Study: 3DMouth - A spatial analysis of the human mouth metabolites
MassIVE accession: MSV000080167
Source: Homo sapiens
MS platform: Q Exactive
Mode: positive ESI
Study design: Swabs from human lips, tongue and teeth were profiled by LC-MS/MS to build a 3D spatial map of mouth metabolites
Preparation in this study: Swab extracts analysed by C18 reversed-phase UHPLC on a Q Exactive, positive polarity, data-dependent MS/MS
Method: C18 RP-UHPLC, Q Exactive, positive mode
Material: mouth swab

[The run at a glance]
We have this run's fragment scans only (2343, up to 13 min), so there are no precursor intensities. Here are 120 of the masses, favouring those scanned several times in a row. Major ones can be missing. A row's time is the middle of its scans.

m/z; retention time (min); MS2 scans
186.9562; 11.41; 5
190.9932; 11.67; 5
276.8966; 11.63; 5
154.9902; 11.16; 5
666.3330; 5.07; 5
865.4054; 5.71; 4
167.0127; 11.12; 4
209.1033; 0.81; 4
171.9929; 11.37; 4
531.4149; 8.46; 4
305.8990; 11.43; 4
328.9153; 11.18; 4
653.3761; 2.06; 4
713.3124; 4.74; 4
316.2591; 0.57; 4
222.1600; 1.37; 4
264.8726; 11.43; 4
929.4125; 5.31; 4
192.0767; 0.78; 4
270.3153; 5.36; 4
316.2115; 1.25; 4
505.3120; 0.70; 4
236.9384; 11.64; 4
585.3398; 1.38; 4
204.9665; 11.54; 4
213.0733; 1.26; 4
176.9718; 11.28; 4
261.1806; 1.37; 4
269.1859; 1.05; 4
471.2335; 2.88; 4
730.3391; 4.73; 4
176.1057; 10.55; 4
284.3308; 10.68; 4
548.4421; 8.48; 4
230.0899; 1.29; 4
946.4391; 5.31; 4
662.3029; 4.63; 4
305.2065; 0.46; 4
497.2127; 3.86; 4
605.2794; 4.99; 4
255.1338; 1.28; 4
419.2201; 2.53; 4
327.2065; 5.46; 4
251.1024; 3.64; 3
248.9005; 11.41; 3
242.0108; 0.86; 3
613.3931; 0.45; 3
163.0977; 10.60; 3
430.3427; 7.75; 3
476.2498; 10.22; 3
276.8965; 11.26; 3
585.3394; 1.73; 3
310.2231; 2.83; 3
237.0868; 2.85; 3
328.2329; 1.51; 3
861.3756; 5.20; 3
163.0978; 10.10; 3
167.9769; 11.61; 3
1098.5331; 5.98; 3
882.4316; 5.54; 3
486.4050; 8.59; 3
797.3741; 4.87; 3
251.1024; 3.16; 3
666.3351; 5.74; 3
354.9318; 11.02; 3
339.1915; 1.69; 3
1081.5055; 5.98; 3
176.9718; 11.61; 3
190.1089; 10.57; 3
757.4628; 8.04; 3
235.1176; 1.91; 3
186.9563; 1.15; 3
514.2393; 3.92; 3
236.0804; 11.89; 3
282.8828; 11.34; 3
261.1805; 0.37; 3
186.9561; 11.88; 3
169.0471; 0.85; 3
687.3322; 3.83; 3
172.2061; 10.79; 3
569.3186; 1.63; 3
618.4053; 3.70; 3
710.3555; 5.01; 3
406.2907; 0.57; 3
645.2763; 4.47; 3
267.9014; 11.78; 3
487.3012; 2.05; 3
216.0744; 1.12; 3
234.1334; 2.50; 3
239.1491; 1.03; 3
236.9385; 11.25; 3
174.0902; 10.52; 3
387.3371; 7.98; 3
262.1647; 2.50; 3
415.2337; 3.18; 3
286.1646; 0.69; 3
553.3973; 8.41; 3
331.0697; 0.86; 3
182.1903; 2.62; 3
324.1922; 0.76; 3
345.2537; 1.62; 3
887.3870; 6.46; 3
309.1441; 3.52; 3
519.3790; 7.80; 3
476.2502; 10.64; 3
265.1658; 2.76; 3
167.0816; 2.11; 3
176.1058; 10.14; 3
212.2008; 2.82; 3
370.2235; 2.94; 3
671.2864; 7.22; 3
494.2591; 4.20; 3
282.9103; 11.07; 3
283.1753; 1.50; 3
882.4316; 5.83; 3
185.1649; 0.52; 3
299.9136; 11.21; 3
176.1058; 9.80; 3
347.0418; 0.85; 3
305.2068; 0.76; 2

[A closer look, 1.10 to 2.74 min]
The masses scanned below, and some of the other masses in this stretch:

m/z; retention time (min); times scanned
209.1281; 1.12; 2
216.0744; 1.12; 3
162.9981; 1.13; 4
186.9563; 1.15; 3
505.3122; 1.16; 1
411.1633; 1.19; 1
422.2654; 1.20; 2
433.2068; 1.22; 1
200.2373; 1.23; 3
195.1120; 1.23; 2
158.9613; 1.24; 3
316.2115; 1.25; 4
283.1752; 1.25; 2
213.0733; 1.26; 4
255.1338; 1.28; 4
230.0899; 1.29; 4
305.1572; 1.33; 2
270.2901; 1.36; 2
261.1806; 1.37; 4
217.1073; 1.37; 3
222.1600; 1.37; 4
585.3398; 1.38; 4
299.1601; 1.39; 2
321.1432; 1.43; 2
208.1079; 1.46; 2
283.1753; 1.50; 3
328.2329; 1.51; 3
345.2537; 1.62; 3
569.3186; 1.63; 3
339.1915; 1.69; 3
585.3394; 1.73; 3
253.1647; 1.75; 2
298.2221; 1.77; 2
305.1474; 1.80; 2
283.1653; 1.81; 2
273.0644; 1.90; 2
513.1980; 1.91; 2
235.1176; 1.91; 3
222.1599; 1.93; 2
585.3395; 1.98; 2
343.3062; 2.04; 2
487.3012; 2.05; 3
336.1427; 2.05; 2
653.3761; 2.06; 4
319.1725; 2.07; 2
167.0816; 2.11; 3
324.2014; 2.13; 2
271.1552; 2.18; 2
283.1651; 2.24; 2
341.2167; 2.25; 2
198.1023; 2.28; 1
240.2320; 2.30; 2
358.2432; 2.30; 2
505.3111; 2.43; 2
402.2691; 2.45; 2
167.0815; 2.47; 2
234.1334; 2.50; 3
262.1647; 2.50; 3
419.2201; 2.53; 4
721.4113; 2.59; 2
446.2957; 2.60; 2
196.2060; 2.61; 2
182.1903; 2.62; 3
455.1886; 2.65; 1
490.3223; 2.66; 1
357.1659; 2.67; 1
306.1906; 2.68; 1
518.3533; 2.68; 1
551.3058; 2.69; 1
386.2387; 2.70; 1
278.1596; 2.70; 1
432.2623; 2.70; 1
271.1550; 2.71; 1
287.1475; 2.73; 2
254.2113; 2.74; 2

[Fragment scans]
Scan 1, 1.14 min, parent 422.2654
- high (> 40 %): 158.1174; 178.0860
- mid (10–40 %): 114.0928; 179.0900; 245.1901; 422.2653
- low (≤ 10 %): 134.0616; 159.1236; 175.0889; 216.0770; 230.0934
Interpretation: Tentative composition C22H36N3O5+. (p = 0.62).
Peak formulas, by exact mass: m/z 422.2653 precursor | m/z 245.1901 C17H25O+ | m/z 230.0934 C12H12N3O2+ | m/z 178.0860 C10H12NO2+ | m/z 158.1174 C8H16NO2+ | m/z 134.0616 C8H8NO+ | m/z 114.0928 C6H12NO+

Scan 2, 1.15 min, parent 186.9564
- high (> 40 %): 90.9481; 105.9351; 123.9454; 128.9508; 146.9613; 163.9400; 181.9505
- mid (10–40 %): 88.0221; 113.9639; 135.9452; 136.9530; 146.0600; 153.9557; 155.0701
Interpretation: Reads as inorganic or metal-containing ion. (p = 0.80)

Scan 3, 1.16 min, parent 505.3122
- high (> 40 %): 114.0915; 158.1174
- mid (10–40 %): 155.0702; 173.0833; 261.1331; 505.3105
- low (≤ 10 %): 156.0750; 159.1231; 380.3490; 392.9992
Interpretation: Tentative composition C24H45N2O9+. (p = 0.50).
Peak formulas, by exact mass: m/z 505.3105 precursor | m/z 261.1331 C12H21O6+ | m/z 158.1174 C8H16NO2+ | m/z 114.0915 C6H12NO+

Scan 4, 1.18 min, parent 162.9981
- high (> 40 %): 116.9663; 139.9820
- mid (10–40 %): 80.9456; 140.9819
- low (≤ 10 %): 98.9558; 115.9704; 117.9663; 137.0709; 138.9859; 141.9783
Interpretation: Reads as inorganic or metal-containing ion. (p = 0.80)

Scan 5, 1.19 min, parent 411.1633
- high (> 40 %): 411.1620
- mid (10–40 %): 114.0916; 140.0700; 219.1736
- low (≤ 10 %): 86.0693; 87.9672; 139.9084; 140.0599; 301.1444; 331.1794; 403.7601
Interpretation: The ion is C18H28NaO9+. This ion alone may not settle the call.

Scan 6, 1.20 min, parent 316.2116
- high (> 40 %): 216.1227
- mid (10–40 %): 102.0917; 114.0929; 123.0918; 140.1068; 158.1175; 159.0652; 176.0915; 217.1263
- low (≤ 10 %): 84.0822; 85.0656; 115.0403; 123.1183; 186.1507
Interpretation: Ranked ion formulas (unconfirmed): C16H30NO5+, score 0.63. Top candidate: [M+H]+ of C16H29NO5. Under C16H30NO5+: assigned product ions: 216.1227 C10H18NO4+, 176.0915 C7H14NO4+, 159.0652 C7H11O4+, 158.1175 C8H16NO2+, 140.1068 C8H14NO+, 123.1183 C9H15+, 115.0403 C5H7O3+, 114.0929 C6H12NO+, 102.0917 C5H12NO+, 85.0656 C5H9O+, 84.0822 C5H10N+.

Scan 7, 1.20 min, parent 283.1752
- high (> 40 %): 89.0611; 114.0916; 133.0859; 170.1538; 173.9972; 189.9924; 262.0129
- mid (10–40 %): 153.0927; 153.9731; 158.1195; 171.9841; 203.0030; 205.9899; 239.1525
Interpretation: The ion is C12H27O7+. Much of the strong signal is not assigned to this ion.

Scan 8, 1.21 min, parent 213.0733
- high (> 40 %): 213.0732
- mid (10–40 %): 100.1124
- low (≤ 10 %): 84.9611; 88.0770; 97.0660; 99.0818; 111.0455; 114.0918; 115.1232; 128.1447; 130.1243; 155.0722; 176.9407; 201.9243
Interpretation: Tentative composition C8H14NaO5+. This scan alone may not settle the call.

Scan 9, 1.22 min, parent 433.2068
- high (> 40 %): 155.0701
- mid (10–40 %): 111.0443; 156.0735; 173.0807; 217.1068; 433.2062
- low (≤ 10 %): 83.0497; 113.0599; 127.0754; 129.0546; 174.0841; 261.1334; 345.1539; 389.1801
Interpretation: Tentatively 1,4,7,14,17,20-hexaoxacyclohexacosane-8,13,21,26-tetrone, O=C1CCCCC(=O)OCCOCCOC(=O)CCCCC(=O)OCCOCCO1 (C20H32O10, [M+H]+). (p = 0.67). Likely class: Carboxylic acids and derivatives.
Candidates for C20H32O10 [M+H]+, with the chance of each: 1,4,7,14,17,20-hexaoxacyclohexacosane-8,13,21,26-tetrone, O=C1CCCCC(=O)OCCOCCOC(=O)CCCCC(=O)OCCOCCO1 0.67 | none of these 0.33
Peak formulas, by exact mass: m/z 433.2062 precursor | m/z 389.1801 C18H29O9+ loss of C2H4O | m/z 217.1068 C10H17O5+ | m/z 129.0546 C6H9O3+ | m/z 127.0754 C7H11O2+ | m/z 111.0443 C6H7O2+ | m/z 83.0497 C5H7O+

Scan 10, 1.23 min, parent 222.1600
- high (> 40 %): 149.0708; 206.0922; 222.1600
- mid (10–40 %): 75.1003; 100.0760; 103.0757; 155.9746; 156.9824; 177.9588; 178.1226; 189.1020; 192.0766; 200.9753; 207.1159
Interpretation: Likely formula C12H19N3O ([M+H]+, ion C12H20N3O+).

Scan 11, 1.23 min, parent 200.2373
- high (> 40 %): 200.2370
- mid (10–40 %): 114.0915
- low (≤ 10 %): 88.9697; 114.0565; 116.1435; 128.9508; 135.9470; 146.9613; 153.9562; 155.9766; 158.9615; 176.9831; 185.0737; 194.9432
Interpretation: Tentative composition C13H30N+. This scan alone may not settle the call.

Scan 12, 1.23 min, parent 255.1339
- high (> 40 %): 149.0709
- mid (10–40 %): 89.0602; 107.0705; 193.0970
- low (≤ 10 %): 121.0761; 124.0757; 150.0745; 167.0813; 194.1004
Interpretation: [M+H]+ of C12H18N2O4; a weak lead is Cc1ccc(NC(=O)OCCOCCO)cc1N or something close to it. (p = 0.51). Likely class: Benzene and substituted derivatives.
Candidates for C12H18N2O4 [M+H]+, with the chance of each: Cc1ccc(NC(=O)OCCOCCO)cc1N 0.39 | Cc1ccc(N)cc1NC(=O)OCCOCCO 0.21 | Cc1c(N)cccc1NC(=O)OCCOCCO 0.15 | none of these 0.25
Peak formulas, by exact mass: m/z 193.0970 C10H13N2O2+ loss of C2H6O2 | m/z 167.0813 C8H11N2O2+ loss of C4H8O2 | m/z 149.0709 C8H9N2O+ | m/z 121.0761 C7H9N2+ | m/z 107.0705 C4H11O3+ | m/z 89.0602 C4H9O2+

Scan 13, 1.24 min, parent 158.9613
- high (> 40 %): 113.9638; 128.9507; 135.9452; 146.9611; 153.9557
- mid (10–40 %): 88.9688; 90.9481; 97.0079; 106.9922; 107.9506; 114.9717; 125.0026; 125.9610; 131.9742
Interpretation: Reads as salt cluster ion. (p = 0.80)

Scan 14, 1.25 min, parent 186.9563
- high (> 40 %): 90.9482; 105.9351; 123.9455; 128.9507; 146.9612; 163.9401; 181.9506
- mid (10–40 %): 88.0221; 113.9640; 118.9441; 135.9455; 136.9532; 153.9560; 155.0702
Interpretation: Reads as inorganic or metal-containing ion. (p = 0.80)

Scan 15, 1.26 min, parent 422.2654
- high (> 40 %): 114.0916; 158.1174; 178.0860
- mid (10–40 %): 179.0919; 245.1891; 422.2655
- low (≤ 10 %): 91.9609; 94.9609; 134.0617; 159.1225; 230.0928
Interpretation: Tentative composition C22H36N3O5+. (p = 0.62).
Peak formulas, by exact mass: m/z 422.2655 precursor | m/z 230.0928 C12H12N3O2+ | m/z 178.0860 C10H12NO2+ | m/z 158.1174 C8H16NO2+ | m/z 114.0916 C6H12NO+

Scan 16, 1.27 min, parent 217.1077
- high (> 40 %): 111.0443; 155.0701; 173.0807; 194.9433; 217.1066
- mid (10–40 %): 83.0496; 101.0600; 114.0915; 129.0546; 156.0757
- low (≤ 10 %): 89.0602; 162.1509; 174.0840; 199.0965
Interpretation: Tentative composition C10H17O5+. (p = 0.86).
Peak formulas, by exact mass: m/z 217.1066 precursor | m/z 199.0965 C10H15O4+ loss of H2O | m/z 129.0546 C6H9O3+ loss of C4H8O2 | m/z 111.0443 C6H7O2+ | m/z 101.0600 C5H9O2+ | m/z 89.0602 C4H9O2+ | m/z 83.0496 C5H7O+

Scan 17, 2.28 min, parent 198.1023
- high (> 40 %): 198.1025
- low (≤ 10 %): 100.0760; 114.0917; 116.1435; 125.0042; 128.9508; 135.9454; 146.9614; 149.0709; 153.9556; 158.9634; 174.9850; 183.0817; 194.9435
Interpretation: No annotation.

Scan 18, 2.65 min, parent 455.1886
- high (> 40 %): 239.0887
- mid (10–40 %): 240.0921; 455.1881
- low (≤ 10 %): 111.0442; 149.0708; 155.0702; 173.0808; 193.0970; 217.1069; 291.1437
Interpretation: Tentative composition C20H32NaO10+. (p = 0.66)

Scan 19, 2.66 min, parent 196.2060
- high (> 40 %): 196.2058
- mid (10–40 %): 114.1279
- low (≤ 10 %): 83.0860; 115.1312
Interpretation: [M+H]+ of C13H25N, probably N,N-Dicyclohexylmethylamine, CN(C1CCCCC1)C1CCCCC1. (p = 0.88). Likely class: Organonitrogen compounds.
Candidates for C13H25N [M+H]+, with the chance of each: N,N-Dicyclohexylmethylamine, CN(C1CCCCC1)C1CCCCC1 0.88 | N-hept-6-enylcyclohexanamine, C=CCCCCCNC1CCCCC1 0.05 | none of these 0.07
Peak formulas, by exact mass: m/z 196.2058 precursor | m/z 114.1279 C7H16N+ from *N(C)C1CCCCC1 | m/z 83.0860 C6H11+ from *C1CCCCC1

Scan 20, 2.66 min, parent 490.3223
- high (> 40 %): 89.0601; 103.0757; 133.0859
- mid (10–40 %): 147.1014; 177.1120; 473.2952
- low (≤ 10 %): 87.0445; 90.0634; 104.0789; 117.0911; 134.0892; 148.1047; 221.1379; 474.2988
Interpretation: [M+NH4]+ of C21H44O11, probably COCCOCCOCCOCCOCCOCCOCCOCCOCCOCCO. (p = 0.75). Likely class: Organooxygen compounds.
Candidates for C21H44O11 [M+NH4]+, with the chance of each: COCCOCCOCCOCCOCCOCCOCCOCCOCCOCCO 0.75 | none of these 0.25
Peak formulas, by exact mass: m/z 473.2952 C21H45O11+ loss of NH3 | m/z 177.1120 C8H17O4+ | m/z 147.1014 C7H15O3+ from *CCOCCOCCOC | m/z 133.0859 C6H13O3+ | m/z 103.0757 C5H11O2+ from *CCOCCOC | m/z 89.0601 C4H9O2+ | m/z 87.0445 C4H7O2+

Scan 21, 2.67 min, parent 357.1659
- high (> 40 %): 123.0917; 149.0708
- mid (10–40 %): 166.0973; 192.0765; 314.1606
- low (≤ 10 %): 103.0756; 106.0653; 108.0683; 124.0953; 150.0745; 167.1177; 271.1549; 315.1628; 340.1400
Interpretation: Tentative composition C17H21N6O3+. (p = 0.53).
Peak formulas, by exact mass: m/z 314.1606 C16H20N5O2+ loss of HNCO | m/z 271.1549 C15H19N4O+ loss of C2H2N2O2 | m/z 192.0765 C9H10N3O2+ | m/z 167.1177 C9H15N2O+ | m/z 166.0973 C8H12N3O+ | m/z 149.0708 C8H9N2O+ | m/z 123.0917 C7H11N2+

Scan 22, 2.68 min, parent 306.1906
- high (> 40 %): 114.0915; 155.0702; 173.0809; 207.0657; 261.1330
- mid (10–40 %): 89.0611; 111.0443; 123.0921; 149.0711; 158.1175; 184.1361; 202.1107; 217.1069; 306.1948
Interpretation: Neutral losses: C2H7N to 261.1330. By mass alone: 89.0611 C4H9O2+. Commonly read as 89.0611 (polyethylene glycol unit), though other structures fit.

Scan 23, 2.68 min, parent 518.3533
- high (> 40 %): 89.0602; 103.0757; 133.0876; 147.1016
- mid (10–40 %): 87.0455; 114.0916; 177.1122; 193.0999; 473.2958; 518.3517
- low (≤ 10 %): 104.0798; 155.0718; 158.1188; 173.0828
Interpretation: Ranked ion formulas (unconfirmed): C30H48NO6+, score 0.09. Neutral losses: C2H7N to 473.2958. By mass alone: 89.0602 C4H9O2+, 87.0455 C4H7O2+. Commonly read as 89.0602 (polyethylene glycol unit), though other structures fit.

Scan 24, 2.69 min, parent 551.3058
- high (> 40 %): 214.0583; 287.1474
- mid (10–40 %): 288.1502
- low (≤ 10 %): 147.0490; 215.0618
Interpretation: Likely formula C13H20N4O2 ([2M+Na]+, ion C26H40N8NaO4+). (p = 0.86) Likely class: Benzene and substituted derivatives. This ion alone may not settle the call.

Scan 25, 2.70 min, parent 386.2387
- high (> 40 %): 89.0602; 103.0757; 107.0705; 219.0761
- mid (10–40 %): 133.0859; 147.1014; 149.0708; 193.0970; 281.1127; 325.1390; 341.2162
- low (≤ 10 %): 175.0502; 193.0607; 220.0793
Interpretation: Tentative composition C16H36NO9+. (p = 0.61).
Candidates for C16H32O9 [M+NH4]+, with the chance of each: COCCOCCOCCOCCOCCOCCOCCC(=O)O 0.10 | COCCOCCOCCOCCOCCOCCOCCOC=O 0.05 | none of these 0.85
Peak formulas, by exact mass: m/z 341.2162 C15H33O8+ loss of CH3NO | m/z 147.1014 C7H15O3+ | m/z 133.0859 C6H13O3+ | m/z 107.0705 C4H11O3+ | m/z 103.0757 C5H11O2+ | m/z 89.0602 C4H9O2+

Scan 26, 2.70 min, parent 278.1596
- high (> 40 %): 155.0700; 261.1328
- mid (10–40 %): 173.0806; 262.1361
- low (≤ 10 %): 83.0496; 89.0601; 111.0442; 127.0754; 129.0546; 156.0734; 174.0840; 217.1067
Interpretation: Tentatively 1,4,7,10-tetraoxacyclohexadecane-11,16-dione, O=C1CCCCC(=O)OCCOCCOCCO1 (C12H20O6, [M+NH4]+). (p = 0.61).
Candidates for C12H20O6 [M+NH4]+, with the chance of each: 1,4,7,10-tetraoxacyclohexadecane-11,16-dione, O=C1CCCCC(=O)OCCOCCOCCO1 0.61 | none of these 0.39
Peak formulas, by exact mass: m/z 261.1328 C12H21O6+ loss of NH3 | m/z 217.1067 C10H17O5+ loss of C2H7NO | m/z 111.0442 C6H7O2+ | m/z 89.0601 C4H9O2+

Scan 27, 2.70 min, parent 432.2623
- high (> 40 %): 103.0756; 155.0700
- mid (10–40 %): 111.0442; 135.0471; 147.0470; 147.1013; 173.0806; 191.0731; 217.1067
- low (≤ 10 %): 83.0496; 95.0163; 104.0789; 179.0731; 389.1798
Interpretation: Not annotated.

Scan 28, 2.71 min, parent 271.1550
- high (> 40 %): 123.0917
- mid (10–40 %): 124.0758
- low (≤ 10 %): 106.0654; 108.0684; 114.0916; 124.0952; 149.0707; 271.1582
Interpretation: Likely formula C15H18N4O ([M+H]+, ion C15H19N4O+). (p = 0.78). Likely class: Benzene and substituted derivatives.
Candidates for C15H18N4O [M+H]+, with the chance of each: 1,3-bis(3-amino-4-methylphenyl)urea, Cc1ccc(NC(=O)Nc2ccc(C)c(N)c2)cc1N 0.16 | 1,3-bis(5-amino-2-methylphenyl)urea, Cc1ccc(N)cc1NC(=O)Nc1cc(N)ccc1C 0.14 | none of these 0.70
Peak formulas, by exact mass: m/z 271.1582 precursor | m/z 149.0707 C8H9N2O+ | m/z 124.0758 C7H10NO+ | m/z 123.0917 C7H11N2+ | m/z 114.0916 C6H12NO+ | m/z 106.0654 C7H8N+

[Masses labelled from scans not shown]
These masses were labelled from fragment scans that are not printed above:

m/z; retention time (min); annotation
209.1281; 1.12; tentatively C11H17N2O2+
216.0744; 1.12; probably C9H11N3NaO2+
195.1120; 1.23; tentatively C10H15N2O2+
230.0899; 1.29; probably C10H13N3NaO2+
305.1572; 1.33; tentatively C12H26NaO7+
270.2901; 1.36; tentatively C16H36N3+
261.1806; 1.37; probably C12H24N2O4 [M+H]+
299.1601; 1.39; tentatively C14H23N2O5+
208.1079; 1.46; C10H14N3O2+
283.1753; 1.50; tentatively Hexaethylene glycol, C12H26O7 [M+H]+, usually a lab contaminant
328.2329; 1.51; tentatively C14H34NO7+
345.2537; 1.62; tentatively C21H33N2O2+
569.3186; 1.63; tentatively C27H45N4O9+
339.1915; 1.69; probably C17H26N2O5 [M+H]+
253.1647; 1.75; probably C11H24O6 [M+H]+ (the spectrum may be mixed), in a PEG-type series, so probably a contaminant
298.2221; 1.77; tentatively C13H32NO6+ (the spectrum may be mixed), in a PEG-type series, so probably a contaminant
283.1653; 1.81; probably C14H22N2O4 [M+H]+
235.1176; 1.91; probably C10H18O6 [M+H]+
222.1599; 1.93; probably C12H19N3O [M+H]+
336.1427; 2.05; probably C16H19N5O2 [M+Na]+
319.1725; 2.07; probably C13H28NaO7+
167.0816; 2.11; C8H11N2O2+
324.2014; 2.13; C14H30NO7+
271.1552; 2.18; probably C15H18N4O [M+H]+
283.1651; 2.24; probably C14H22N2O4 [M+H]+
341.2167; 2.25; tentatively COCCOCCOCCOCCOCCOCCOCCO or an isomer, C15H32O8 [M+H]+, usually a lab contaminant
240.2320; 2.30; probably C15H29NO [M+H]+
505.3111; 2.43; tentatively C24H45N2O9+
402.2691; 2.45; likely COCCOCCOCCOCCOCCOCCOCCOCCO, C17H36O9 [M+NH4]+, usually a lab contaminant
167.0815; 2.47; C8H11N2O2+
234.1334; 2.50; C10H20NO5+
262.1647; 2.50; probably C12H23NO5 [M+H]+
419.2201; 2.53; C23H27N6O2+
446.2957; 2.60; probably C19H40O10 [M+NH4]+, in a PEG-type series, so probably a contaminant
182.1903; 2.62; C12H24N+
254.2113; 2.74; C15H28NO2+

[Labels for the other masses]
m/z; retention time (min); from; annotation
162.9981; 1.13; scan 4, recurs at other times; probably an inorganic or metal-containing ion (perhaps background, or a peak's tail)
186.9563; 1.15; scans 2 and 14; probably an inorganic or metal-containing ion
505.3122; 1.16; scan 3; tentatively C24H45N2O9+
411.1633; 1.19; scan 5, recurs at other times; probably C18H28NaO9+ (perhaps background, or a peak's tail)
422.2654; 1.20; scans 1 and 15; tentatively C22H36N3O5+
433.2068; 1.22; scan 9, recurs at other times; tentatively 1,4,7,14,17,20-hexaoxacyclohexacosane-8,13,21,26-tetrone, C20H32O10 [M+H]+, usually a lab contaminant (perhaps background, or a peak's tail)
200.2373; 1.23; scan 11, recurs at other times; tentatively C13H30N+ (perhaps background, or a peak's tail)
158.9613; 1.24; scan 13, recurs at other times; probably a salt cluster ion (perhaps background, or a peak's tail)
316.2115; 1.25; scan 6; unknown
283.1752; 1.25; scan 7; probably C12H27O7+ (the spectrum may be mixed)
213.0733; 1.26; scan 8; tentatively C8H14NaO5+
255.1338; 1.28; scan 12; tentatively Cc1ccc(NC(=O)OCCOCCO)cc1N or an isomer, C12H18N2O4 [M+H]+
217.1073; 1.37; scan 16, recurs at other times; tentatively C10H17O5+ (perhaps background, or a peak's tail)
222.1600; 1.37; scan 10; probably C12H19N3O [M+H]+
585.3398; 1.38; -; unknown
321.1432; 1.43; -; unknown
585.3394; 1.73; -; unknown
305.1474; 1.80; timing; probably [M+Na]+ of the molecule that gives 283.1653 (C14H22N2O4)
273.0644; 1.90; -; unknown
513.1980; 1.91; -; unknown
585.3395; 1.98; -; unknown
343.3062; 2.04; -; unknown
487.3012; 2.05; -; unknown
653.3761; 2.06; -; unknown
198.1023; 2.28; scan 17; unknown
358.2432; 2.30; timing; probably [M+NH4]+ of the molecule that gives 341.2167 (tentatively COCCOCCOCCOCCOCCOCCOCCO or an isomer), usually a lab contaminant
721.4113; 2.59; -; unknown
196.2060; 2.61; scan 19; likely N,N-Dicyclohexylmethylamine, C13H25N [M+H]+, usually a lab contaminant
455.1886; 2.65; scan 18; tentatively C20H32NaO10+
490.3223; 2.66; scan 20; likely COCCOCCOCCOCCOCCOCCOCCOCCOCCOCCO, C21H44O11 [M+NH4]+, usually a lab contaminant
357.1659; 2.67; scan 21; tentatively C17H21N6O3+
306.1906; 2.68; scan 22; unknown
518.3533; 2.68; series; likely a PEG-type polymer or detergent, in a series 44.026 Da apart in neutral mass
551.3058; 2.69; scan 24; probably C13H20N4O2 [2M+Na]+
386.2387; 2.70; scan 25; tentatively C16H36NO9+
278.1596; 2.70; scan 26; tentatively 1,4,7,10-tetraoxacyclohexadecane-11,16-dione, C12H20O6 [M+NH4]+, usually a lab contaminant
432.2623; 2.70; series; likely a PEG-type polymer or detergent, in a series 44.026 Da apart in neutral mass
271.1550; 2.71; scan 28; probably C15H18N4O [M+H]+
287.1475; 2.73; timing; probably [M+Na]+ of the molecule that gives 551.3058 (C13H20N4O2)

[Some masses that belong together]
- At 1.81 min, 2 masses probably come from one molecule, C14H22N2O4: 283.1653 [M+H]+ and 305.1474 [M+Na]+.
- At 2.25 min, 2 masses probably come from one molecule, tentatively COCCOCCOCCOCCOCCOCCOCCO or an isomer (C15H32O8), usually a lab contaminant: 341.2167 [M+H]+ and 358.2432 [M+NH4]+.
- At 2.69 min, 2 masses probably come from one molecule, C13H20N4O2: 551.3058 [2M+Na]+ and 287.1475 [M+Na]+.